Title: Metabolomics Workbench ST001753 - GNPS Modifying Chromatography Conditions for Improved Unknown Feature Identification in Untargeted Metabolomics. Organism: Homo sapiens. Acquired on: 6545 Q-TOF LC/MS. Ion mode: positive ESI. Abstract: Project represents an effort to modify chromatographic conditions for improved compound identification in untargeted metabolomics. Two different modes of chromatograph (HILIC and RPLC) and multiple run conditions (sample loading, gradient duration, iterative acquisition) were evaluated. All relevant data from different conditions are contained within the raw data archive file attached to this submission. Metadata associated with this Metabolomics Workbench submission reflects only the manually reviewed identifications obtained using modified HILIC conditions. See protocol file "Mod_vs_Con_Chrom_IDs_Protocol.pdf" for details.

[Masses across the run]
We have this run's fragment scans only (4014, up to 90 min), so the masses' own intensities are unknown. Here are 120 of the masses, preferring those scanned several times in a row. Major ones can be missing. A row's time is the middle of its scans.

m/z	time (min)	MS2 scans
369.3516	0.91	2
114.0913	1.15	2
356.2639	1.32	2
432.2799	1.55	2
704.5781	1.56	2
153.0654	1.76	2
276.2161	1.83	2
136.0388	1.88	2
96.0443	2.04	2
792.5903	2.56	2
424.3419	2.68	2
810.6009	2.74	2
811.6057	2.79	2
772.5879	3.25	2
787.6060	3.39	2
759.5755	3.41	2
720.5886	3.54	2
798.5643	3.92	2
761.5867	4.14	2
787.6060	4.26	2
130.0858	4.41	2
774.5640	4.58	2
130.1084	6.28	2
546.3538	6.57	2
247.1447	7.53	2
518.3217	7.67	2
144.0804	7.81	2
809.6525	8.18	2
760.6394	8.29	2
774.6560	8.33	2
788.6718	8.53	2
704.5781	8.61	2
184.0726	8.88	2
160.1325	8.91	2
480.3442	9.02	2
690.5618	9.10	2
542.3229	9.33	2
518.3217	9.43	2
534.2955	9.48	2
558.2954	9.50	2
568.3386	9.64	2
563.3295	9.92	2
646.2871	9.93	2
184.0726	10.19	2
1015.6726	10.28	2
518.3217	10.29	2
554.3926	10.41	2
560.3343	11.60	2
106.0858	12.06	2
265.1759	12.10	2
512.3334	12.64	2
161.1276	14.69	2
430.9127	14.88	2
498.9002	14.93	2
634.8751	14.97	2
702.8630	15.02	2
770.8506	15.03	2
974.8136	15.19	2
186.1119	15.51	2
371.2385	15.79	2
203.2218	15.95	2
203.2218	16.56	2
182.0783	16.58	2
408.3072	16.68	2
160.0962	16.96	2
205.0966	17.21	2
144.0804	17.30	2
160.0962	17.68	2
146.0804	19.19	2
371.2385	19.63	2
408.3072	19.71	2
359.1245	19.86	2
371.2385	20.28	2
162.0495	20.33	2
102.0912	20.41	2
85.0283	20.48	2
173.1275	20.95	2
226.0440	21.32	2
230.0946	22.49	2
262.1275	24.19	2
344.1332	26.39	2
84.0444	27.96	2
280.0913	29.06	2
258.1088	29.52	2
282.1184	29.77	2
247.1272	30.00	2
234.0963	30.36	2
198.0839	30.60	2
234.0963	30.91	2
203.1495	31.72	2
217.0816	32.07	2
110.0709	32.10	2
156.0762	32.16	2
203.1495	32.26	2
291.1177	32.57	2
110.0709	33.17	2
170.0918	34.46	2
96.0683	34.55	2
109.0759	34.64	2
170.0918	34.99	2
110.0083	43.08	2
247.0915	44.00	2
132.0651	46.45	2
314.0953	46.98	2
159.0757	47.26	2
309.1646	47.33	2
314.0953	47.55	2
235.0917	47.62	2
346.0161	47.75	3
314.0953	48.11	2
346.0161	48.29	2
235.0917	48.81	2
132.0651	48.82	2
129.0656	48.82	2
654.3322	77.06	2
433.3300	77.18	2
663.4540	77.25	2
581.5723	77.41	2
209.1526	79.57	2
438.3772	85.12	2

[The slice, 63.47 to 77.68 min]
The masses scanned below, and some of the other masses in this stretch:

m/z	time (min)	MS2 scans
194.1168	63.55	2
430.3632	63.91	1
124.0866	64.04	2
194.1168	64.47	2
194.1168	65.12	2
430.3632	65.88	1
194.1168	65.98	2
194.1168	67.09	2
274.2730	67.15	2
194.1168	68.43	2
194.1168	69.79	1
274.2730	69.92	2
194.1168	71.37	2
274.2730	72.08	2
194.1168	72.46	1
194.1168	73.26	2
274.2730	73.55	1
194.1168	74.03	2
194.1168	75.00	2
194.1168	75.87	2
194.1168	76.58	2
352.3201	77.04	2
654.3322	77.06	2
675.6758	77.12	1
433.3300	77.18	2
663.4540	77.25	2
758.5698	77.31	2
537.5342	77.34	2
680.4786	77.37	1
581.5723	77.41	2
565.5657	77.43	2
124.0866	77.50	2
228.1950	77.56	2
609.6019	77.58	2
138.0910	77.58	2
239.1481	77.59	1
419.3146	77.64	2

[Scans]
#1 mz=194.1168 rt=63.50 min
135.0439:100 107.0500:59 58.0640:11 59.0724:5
The ion is C11H16NO2+. (p = 1.00).
Peaks: 135.0439: C8H7O2+ loss of C3H9N

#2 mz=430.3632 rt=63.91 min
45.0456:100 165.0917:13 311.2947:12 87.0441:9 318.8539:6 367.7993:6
Candidate ion formulas, none certain: C23H48N3O4+, score 0.64. Top candidate: [M+H]+ of C23H47N3O4. Assuming C23H48N3O4+: peaks explained: 311.2947 C20H39O2+, 165.0917 C10H13O2+, 87.0441 C4H7O2+.

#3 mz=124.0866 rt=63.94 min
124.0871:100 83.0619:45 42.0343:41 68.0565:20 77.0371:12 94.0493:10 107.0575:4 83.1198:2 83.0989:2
Ion formula probably C6H10N3+. The call may need more than this one scan.

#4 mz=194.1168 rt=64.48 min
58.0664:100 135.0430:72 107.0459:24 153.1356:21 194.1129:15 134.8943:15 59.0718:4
The ion is C11H16NO2+. A better scan would help confirm this.

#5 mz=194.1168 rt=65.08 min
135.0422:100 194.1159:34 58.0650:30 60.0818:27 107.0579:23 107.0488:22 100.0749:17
The ion is C11H16NO2+. A better scan would help confirm this.

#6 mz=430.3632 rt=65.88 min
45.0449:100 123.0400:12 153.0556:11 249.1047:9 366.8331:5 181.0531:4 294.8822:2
Candidate ion formulas, none certain: C23H48N3O4+, score 0.21.

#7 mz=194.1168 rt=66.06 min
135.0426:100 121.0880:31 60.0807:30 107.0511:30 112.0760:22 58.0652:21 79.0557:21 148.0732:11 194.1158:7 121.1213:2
Ion C11H16NO2+, likely [M+H]+ of C11H15NO2; structure open.

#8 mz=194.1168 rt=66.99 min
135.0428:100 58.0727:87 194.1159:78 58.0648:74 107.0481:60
Ion C11H16NO2+, likely [M+H]+ of C11H15NO2; structure open.

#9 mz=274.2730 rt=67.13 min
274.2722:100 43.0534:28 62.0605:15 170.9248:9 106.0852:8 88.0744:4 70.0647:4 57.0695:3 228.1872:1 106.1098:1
Ion C16H36NO2+, likely [M+H]+ of C16H35NO2; structure open. (p = 0.95).
Peaks: 43.0534: C3H7+; 57.0695: C4H9+; 62.0605: C2H8NO+; 70.0647: C4H8N+; 106.0852: C4H12NO2+; 274.2722: C16H36NO2+ (precursor)
Possible structures (probability): Lauryldiethanolamine, CCCCCCCCCCCCN(CCO)CCO as [M+H]+ 47%; Palmitic acid, CCCCCCCCCCCCCCCC(=O)O as [M+NH4]+ 6%; other 47%

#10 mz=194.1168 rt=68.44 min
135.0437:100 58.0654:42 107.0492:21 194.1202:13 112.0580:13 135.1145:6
Tentatively (4-carboxyphenyl)methyl-trimethylazanium, C[N+](C)(C)Cc1ccc(C(=O)O)cc1 (C11H16NO2, [M]+). (p = 0.57).
Peaks: 58.0654: C3H8N+; 107.0492: C7H7O+ loss of C4H9NO; 135.0437: C8H7O2+ loss of C3H9N
Possible structures for C11H16NO2 [M]+ (probability): (4-carboxyphenyl)methyl-trimethylazanium, C[N+](C)(C)Cc1ccc(C(=O)O)cc1 57%; (3-carboxyphenyl)methyl-trimethylazanium, C[N+](C)(C)Cc1cccc(C(=O)O)c1 6%; other 37%

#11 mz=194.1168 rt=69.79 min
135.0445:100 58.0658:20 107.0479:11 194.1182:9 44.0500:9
Tentatively (4-carboxyphenyl)methyl-trimethylazanium, C[N+](C)(C)Cc1ccc(C(=O)O)cc1 (C11H16NO2, [M]+). (p = 0.58).
Peaks: 44.0500: C2H6N+; 58.0658: C3H8N+; 135.0445: C8H7O2+ loss of C3H9N; 194.1182: C11H16NO2+ (precursor)
Possible structures for C11H16NO2 [M]+ (probability): (4-carboxyphenyl)methyl-trimethylazanium, C[N+](C)(C)Cc1ccc(C(=O)O)cc1 58%; (3-carboxyphenyl)methyl-trimethylazanium, C[N+](C)(C)Cc1cccc(C(=O)O)c1 6%; other 36%

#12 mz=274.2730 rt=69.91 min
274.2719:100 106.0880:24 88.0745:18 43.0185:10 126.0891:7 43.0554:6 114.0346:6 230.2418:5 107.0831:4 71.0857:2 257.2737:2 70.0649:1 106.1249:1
The ion is C16H36NO2+.

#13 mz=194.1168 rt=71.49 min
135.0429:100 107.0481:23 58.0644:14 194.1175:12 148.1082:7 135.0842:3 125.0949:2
Tentatively (4-carboxyphenyl)methyl-trimethylazanium, C[N+](C)(C)Cc1ccc(C(=O)O)cc1 (C11H16NO2, [M]+). (p = 0.57).
Peaks: 58.0644: C3H8N+; 107.0481: C7H7O+ loss of C4H9NO; 135.0429: C8H7O2+ loss of C3H9N; 194.1175: C11H16NO2+ (precursor)
Possible structures for C11H16NO2 [M]+ (probability): (4-carboxyphenyl)methyl-trimethylazanium, C[N+](C)(C)Cc1ccc(C(=O)O)cc1 57%; (3-carboxyphenyl)methyl-trimethylazanium, C[N+](C)(C)Cc1cccc(C(=O)O)c1 6%; other 37%

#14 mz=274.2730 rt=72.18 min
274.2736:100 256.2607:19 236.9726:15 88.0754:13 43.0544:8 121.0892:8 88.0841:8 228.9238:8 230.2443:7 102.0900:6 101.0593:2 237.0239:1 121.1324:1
The ion is C16H36NO2+.

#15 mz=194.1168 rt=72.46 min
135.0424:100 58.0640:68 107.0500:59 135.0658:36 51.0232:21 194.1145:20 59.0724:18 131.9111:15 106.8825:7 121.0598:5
Ion formula probably C11H16NO2+. The call may need more than this one scan.

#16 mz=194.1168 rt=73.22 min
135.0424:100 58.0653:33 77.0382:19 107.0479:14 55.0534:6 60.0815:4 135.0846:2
Ion formula probably C11H16NO2+. The call may need more than this one scan. Some main peaks are unassigned, so the spectrum may be mixed.

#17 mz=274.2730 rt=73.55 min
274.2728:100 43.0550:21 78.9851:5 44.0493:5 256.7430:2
The ion is C16H36NO2+. (p = 0.92).
Peaks: 43.0550: C3H7+; 44.0493: C2H6N+; 274.2728: C16H36NO2+ (precursor)

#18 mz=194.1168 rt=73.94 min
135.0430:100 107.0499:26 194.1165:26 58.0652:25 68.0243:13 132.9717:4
Tentatively (4-carboxyphenyl)methyl-trimethylazanium, C[N+](C)(C)Cc1ccc(C(=O)O)cc1 (C11H16NO2, [M]+). (p = 0.57).
Peaks: 58.0652: C3H8N+; 107.0499: C7H7O+ loss of C4H9NO; 135.0430: C8H7O2+ loss of C3H9N; 194.1165: C11H16NO2+ (precursor)
Possible structures for C11H16NO2 [M]+ (probability): (4-carboxyphenyl)methyl-trimethylazanium, C[N+](C)(C)Cc1ccc(C(=O)O)cc1 57%; (3-carboxyphenyl)methyl-trimethylazanium, C[N+](C)(C)Cc1cccc(C(=O)O)c1 6%; other 37%

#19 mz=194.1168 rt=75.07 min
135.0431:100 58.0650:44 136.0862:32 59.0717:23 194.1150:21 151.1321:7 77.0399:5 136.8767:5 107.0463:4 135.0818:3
Ion formula probably C11H16NO2+. The call may need more than this one scan. (p = 0.67).
Peaks: 58.0650: C3H8N+; 135.0431: C8H7O2+ loss of C3H9N; 194.1150: C11H16NO2+ (precursor)

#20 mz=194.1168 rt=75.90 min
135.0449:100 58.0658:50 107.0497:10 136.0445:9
Ion formula probably C11H16NO2+. The call may need more than this one scan.

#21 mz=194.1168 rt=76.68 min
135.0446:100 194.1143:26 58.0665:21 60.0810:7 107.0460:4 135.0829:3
Tentatively (4-carboxyphenyl)methyl-trimethylazanium, C[N+](C)(C)Cc1ccc(C(=O)O)cc1 (C11H16NO2, [M]+). (p = 0.58).
Peaks: 60.0810: C3H10N+; 135.0446: C8H7O2+ loss of C3H9N
Possible structures for C11H16NO2 [M]+ (probability): (4-carboxyphenyl)methyl-trimethylazanium, C[N+](C)(C)Cc1ccc(C(=O)O)cc1 58%; (3-carboxyphenyl)methyl-trimethylazanium, C[N+](C)(C)Cc1cccc(C(=O)O)c1 6%; other 36%

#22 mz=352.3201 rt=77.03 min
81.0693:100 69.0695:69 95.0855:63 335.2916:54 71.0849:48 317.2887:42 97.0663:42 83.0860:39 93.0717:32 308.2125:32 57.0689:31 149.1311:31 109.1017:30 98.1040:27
The ion is C22H42NO2+. (p = 0.98).
Peaks: 57.0689: C4H9+; 69.0695: C5H9+; 71.0849: C5H11+; 81.0693: C6H9+; 83.0860: C6H11+; 95.0855: C7H11+; 109.1017: C8H13+

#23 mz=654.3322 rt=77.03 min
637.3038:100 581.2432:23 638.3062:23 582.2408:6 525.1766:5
Losses from the precursor: NH3 to 637.3038. Candidate ion formulas, none certain: C36H46F2N3O6+, score 0.25.

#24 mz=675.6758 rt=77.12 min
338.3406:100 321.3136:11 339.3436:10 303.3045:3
The ion is C44H87N2O2+. (p = 0.99).
Peaks: 321.3136: C22H41O+; 338.3406: C22H44NO+

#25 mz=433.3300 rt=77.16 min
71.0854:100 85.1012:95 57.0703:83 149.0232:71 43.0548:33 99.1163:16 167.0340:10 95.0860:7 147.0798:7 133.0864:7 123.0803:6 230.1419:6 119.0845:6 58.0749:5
Ion C27H45O4+, likely [M+H]+ of C27H44O4; structure open. (p = 0.89).
Peaks: 43.0548: C3H7+; 57.0703: C4H9+; 71.0854: C5H11+; 85.1012: C6H13+; 95.0860: C7H11+; 99.1163: C7H15+; 119.0845: C9H11+; 123.0803: C8H11O+; 147.0798: C10H11O+; 149.0232: C8H5O3+; 167.0340: C8H7O4+
Possible structures for C27H44O4 [M+H]+ (probability): CC(C)CCCCCCCOC(=O)c1ccccc1C(=O)OCCCCCCC(C)C 14%; 2-O-decyl 1-O-nonyl benzene-1,2-dicarboxylate, CCCCCCCCCCOC(=O)c1ccccc1C(=O)OCCCCCCCCC 9%; other 77%

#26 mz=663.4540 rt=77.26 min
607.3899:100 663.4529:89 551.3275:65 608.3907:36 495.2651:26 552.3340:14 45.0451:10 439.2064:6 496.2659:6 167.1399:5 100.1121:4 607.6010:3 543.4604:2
Ion formula probably C42H64O4P+. The call may need more than this one scan. (p = 0.52).
Peaks: 495.2651: C30H40O4P+; 551.3275: C34H48O4P+; 552.3340: C34H49O4P+•; 607.3899: C38H56O4P+ loss of C4H8; 663.4529: C42H64O4P+ (precursor)

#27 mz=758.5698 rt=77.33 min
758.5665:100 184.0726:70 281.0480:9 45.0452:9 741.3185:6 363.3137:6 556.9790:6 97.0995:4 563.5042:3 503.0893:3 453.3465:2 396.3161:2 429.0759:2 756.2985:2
[M+H]+ of PC 34:2, C42H80NO8P (rule-based lipid annotation).
Peaks: 184.0726: C5H15NO4P+; 563.5042: C36H67O4+; 758.5665: C42H81NO8P+ (precursor)

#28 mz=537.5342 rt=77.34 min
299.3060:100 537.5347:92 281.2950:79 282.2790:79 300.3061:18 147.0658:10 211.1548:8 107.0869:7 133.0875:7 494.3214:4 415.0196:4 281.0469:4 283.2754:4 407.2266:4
Tentatively N-[2-(hexadecanoylamino)ethyl]hexadecanamide, CCCCCCCCCCCCCCCC(=O)NCCNC(=O)CCCCCCCCCCCCCCC or a related isomer (C34H68N2O2, [M+H]+). (p = 0.64).
Peaks: 281.2950: C18H37N2+; 282.2790: C18H36NO+; 299.3060: C18H39N2O+; 537.5347: C34H69N2O2+ (precursor)

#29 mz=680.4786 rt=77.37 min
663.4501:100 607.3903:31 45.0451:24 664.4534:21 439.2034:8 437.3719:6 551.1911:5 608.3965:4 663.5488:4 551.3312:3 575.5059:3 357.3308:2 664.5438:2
Ion formula probably C42H67NO4P+. The call may need more than this one scan. (p = 0.64).
Peaks: 437.3719: C24H54O4P+; 439.2034: C26H32O4P+; 607.3903: C38H56O4P+ loss of C4H11N; 663.4501: C42H64O4P+ loss of NH3
Possible structures for C42H63O4P [M+NH4]+ (probability): Tris(2,4-di-tert-butylphenyl)phosphate, CC(C)(C)c1ccc(OP(=O)(Oc2ccc(C(C)(C)C)cc2C(C)(C)C)Oc2ccc(C(C)(C)C)cc2C(C)(C)C)c(C(C)(C)C)c1 43%; other 57%

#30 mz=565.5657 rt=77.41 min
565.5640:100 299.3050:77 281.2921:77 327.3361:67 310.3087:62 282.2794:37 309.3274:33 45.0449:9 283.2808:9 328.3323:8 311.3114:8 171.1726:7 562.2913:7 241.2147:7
[M+H]+ of C36H72N2O2; probably N-[2-(hexadecanoylamino)ethyl]octadecanamide, CCCCCCCCCCCCCCCCCC(=O)NCCNC(=O)CCCCCCCCCCCCCCC or a near isomer. (p = 0.71).
Peaks: 241.2147: C15H29O2+; 282.2794: C18H36NO+; 299.3050: C18H39N2O+; 309.3274: C20H41N2+; 310.3087: C20H40NO+; 327.3361: C20H43N2O+; 565.5640: C36H73N2O2+ (precursor)

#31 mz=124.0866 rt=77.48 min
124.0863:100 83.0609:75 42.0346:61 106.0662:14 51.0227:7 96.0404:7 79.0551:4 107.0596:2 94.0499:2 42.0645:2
The ion is C6H10N3+. (p = 1.00).
Peaks: 42.0346: C2H4N+ loss of C4H6N2; 51.0227: C4H3+ loss of C2H7N3; 83.0609: C4H7N2+ loss of C2H3N; 124.0863: C6H10N3+ (precursor)

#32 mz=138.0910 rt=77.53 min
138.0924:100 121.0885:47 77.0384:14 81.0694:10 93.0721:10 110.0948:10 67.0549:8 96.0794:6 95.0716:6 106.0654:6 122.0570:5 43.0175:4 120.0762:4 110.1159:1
Ion C8H12NO+, likely [M+H]+ of C8H11NO; structure open. (p = 0.72).
Peaks: 43.0175: C2H3O+ loss of C6H9N; 67.0549: C5H7+ loss of C3H5NO; 77.0384: C6H5+ loss of C2H7NO; 81.0694: C6H9+ loss of C2H3NO; 106.0654: C7H8N+ loss of CH4O; 121.0885: C8H11N+•; 138.0924: C8H12NO+ (precursor)
Possible structures (probability): 2,4,6-Trimethylpyridine 1-oxide, Cc1cc(C)[n+]([O-])c(C)c1 as [M+H]+ 25%; 1-hydroxy-2,4,5-trimethylpyridin-1-ium, Cc1cc(C)[n+](O)cc1C as [M]+ 13%; 1-hydroxy-2,3,6-trimethylpyridin-1-ium, Cc1ccc(C)[n+](O)c1C as [M]+ 9%; 1-hydroxy-2,3,4-trimethylpyridin-1-ium, Cc1cc[n+](O)c(C)c1C as [M]+ 7%; 2,3,5-trimethyl-1-oxidopyridin-1-ium, Cc1cc(C)c(C)[n+]([O-])c1 as [M+H]+ 4%; other 42%

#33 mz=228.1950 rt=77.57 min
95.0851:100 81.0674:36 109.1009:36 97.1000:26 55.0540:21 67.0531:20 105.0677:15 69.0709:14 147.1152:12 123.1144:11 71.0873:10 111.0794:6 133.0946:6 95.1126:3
Ion formula probably C13H26NO2+. The call may need more than this one scan. (p = 0.84).
Peaks: 55.0540: C4H7+; 67.0531: C5H7+; 95.0851: C7H11+; 109.1009: C8H13+; 111.0794: C7H11O+

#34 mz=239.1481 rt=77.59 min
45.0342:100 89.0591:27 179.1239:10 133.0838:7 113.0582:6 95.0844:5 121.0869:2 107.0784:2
Tentatively pentaethylene glycol, OCCOCCOCCOCCOCCO (C10H22O6, [M+H]+). (p = 0.65).
Peaks: 45.0342: C2H5O+; 89.0591: C4H9O2+; 95.0844: C7H11+
Possible structures for C10H22O6 [M+H]+ (probability): pentaethylene glycol, OCCOCCOCCOCCOCCO 65%; other 35%

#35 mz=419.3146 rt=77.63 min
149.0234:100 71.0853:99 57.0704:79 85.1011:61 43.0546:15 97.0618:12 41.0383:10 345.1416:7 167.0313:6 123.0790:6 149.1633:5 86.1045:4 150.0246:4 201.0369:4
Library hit: Bis(3,5,5-trimethylhexyl) phthalate; C26H42O4; [M+H]+; CC(CCOC(=O)c1ccccc1C(=O)OCCC(C)CC(C)(C)C)CC(C)(C)C. The spectrum does not separate it from Maxacalcitol (C=C1C(=CC=C2CCCC3(C)C2CCC3C(C)OCCC(C)(C)O)CC(O)CC1O).
Peaks: 43.0546: C3H7+; 57.0704: C4H9+; 71.0853: C5H11+; 85.1011: C6H13+; 149.0234: C8H5O3+

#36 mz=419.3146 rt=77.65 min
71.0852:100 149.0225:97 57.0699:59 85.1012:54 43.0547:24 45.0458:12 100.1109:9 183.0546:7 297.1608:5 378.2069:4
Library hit: Bis(3,5,5-trimethylhexyl) phthalate; C26H42O4; [M+H]+; CC(CCOC(=O)c1ccccc1C(=O)OCCC(C)CC(C)(C)C)CC(C)(C)C. No standard was run, so an isomer is possible.
Peaks: 43.0547: C3H7+; 57.0699: C4H9+; 71.0852: C5H11+; 85.1012: C6H13+; 149.0225: C8H5O3+

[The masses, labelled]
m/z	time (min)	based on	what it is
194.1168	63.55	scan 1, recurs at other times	C11H16NO2+ (perhaps background, or a peak's tail)
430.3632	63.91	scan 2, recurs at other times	unknown (perhaps background, or a peak's tail)
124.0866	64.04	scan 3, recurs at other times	tentatively C6H10N3+ (perhaps background, or a peak's tail)
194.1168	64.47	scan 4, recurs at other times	probably C11H16NO2+ (perhaps background, or a peak's tail)
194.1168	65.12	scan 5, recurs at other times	probably C11H16NO2+ (perhaps background, or a peak's tail)
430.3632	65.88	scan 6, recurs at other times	unknown (perhaps background, or a peak's tail)
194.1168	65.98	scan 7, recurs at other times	probably C11H15NO2 [M+H]+ (perhaps background, or a peak's tail)
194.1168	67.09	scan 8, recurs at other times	probably C11H15NO2 [M+H]+ (perhaps background, or a peak's tail)
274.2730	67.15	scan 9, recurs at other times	probably C16H35NO2 [M+H]+ (perhaps background, or a peak's tail)
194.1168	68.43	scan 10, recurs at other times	tentatively (4-carboxyphenyl)methyl-trimethylazanium, C11H16NO2 [M]+, usually a lab contaminant (perhaps background, or a peak's tail)
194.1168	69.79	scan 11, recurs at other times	tentatively (4-carboxyphenyl)methyl-trimethylazanium, C11H16NO2 [M]+, usually a lab contaminant (perhaps background, or a peak's tail)
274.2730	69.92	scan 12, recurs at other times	probably C16H36NO2+ (perhaps background, or a peak's tail)
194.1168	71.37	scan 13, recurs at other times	tentatively (4-carboxyphenyl)methyl-trimethylazanium, C11H16NO2 [M]+, usually a lab contaminant (perhaps background, or a peak's tail)
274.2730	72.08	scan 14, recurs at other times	probably C16H36NO2+ (perhaps background, or a peak's tail)
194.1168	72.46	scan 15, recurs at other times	tentatively C11H16NO2+ (perhaps background, or a peak's tail)
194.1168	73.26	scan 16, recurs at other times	tentatively C11H16NO2+ (the spectrum may be mixed) (perhaps background, or a peak's tail)
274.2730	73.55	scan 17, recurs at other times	C16H36NO2+ (perhaps background, or a peak's tail)
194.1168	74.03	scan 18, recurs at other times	tentatively (4-carboxyphenyl)methyl-trimethylazanium, C11H16NO2 [M]+, usually a lab contaminant (perhaps background, or a peak's tail)
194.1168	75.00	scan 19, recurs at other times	tentatively C11H16NO2+ (perhaps background, or a peak's tail)
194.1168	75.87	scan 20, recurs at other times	tentatively C11H16NO2+ (perhaps background, or a peak's tail)
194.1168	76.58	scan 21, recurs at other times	tentatively (4-carboxyphenyl)methyl-trimethylazanium, C11H16NO2 [M]+, usually a lab contaminant (perhaps background, or a peak's tail)
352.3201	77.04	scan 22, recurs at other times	C22H42NO2+ (perhaps background, or a peak's tail)
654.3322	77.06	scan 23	unknown
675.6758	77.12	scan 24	C44H87N2O2+
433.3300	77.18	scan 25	probably C27H44O4 [M+H]+
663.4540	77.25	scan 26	tentatively C42H64O4P+
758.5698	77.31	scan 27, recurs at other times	PC 34:2, C42H80NO8P [M+H]+ (perhaps background, or a peak's tail)
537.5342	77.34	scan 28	tentatively N-[2-(hexadecanoylamino)ethyl]hexadecanamide or an isomer, C34H68N2O2 [M+H]+, usually a lab contaminant
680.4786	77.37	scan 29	tentatively C42H67NO4P+
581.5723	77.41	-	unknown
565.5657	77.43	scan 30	likely N-[2-(hexadecanoylamino)ethyl]octadecanamide or an isomer, C36H72N2O2 [M+H]+, usually a lab contaminant
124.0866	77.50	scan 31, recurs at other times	C6H10N3+ (perhaps background, or a peak's tail)
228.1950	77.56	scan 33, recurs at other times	tentatively C13H26NO2+ (perhaps background, or a peak's tail)
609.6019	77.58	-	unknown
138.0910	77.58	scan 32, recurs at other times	probably C8H11NO [M+H]+ (perhaps background, or a peak's tail)
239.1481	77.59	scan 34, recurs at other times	tentatively pentaethylene glycol, C10H22O6 [M+H]+, usually a lab contaminant (perhaps background, or a peak's tail)
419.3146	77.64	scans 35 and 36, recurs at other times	putatively Bis(3,5,5-trimethylhexyl) phthalate or an isomer, C26H42O4 [M+H]+, usually a lab contaminant (perhaps background, or a peak's tail)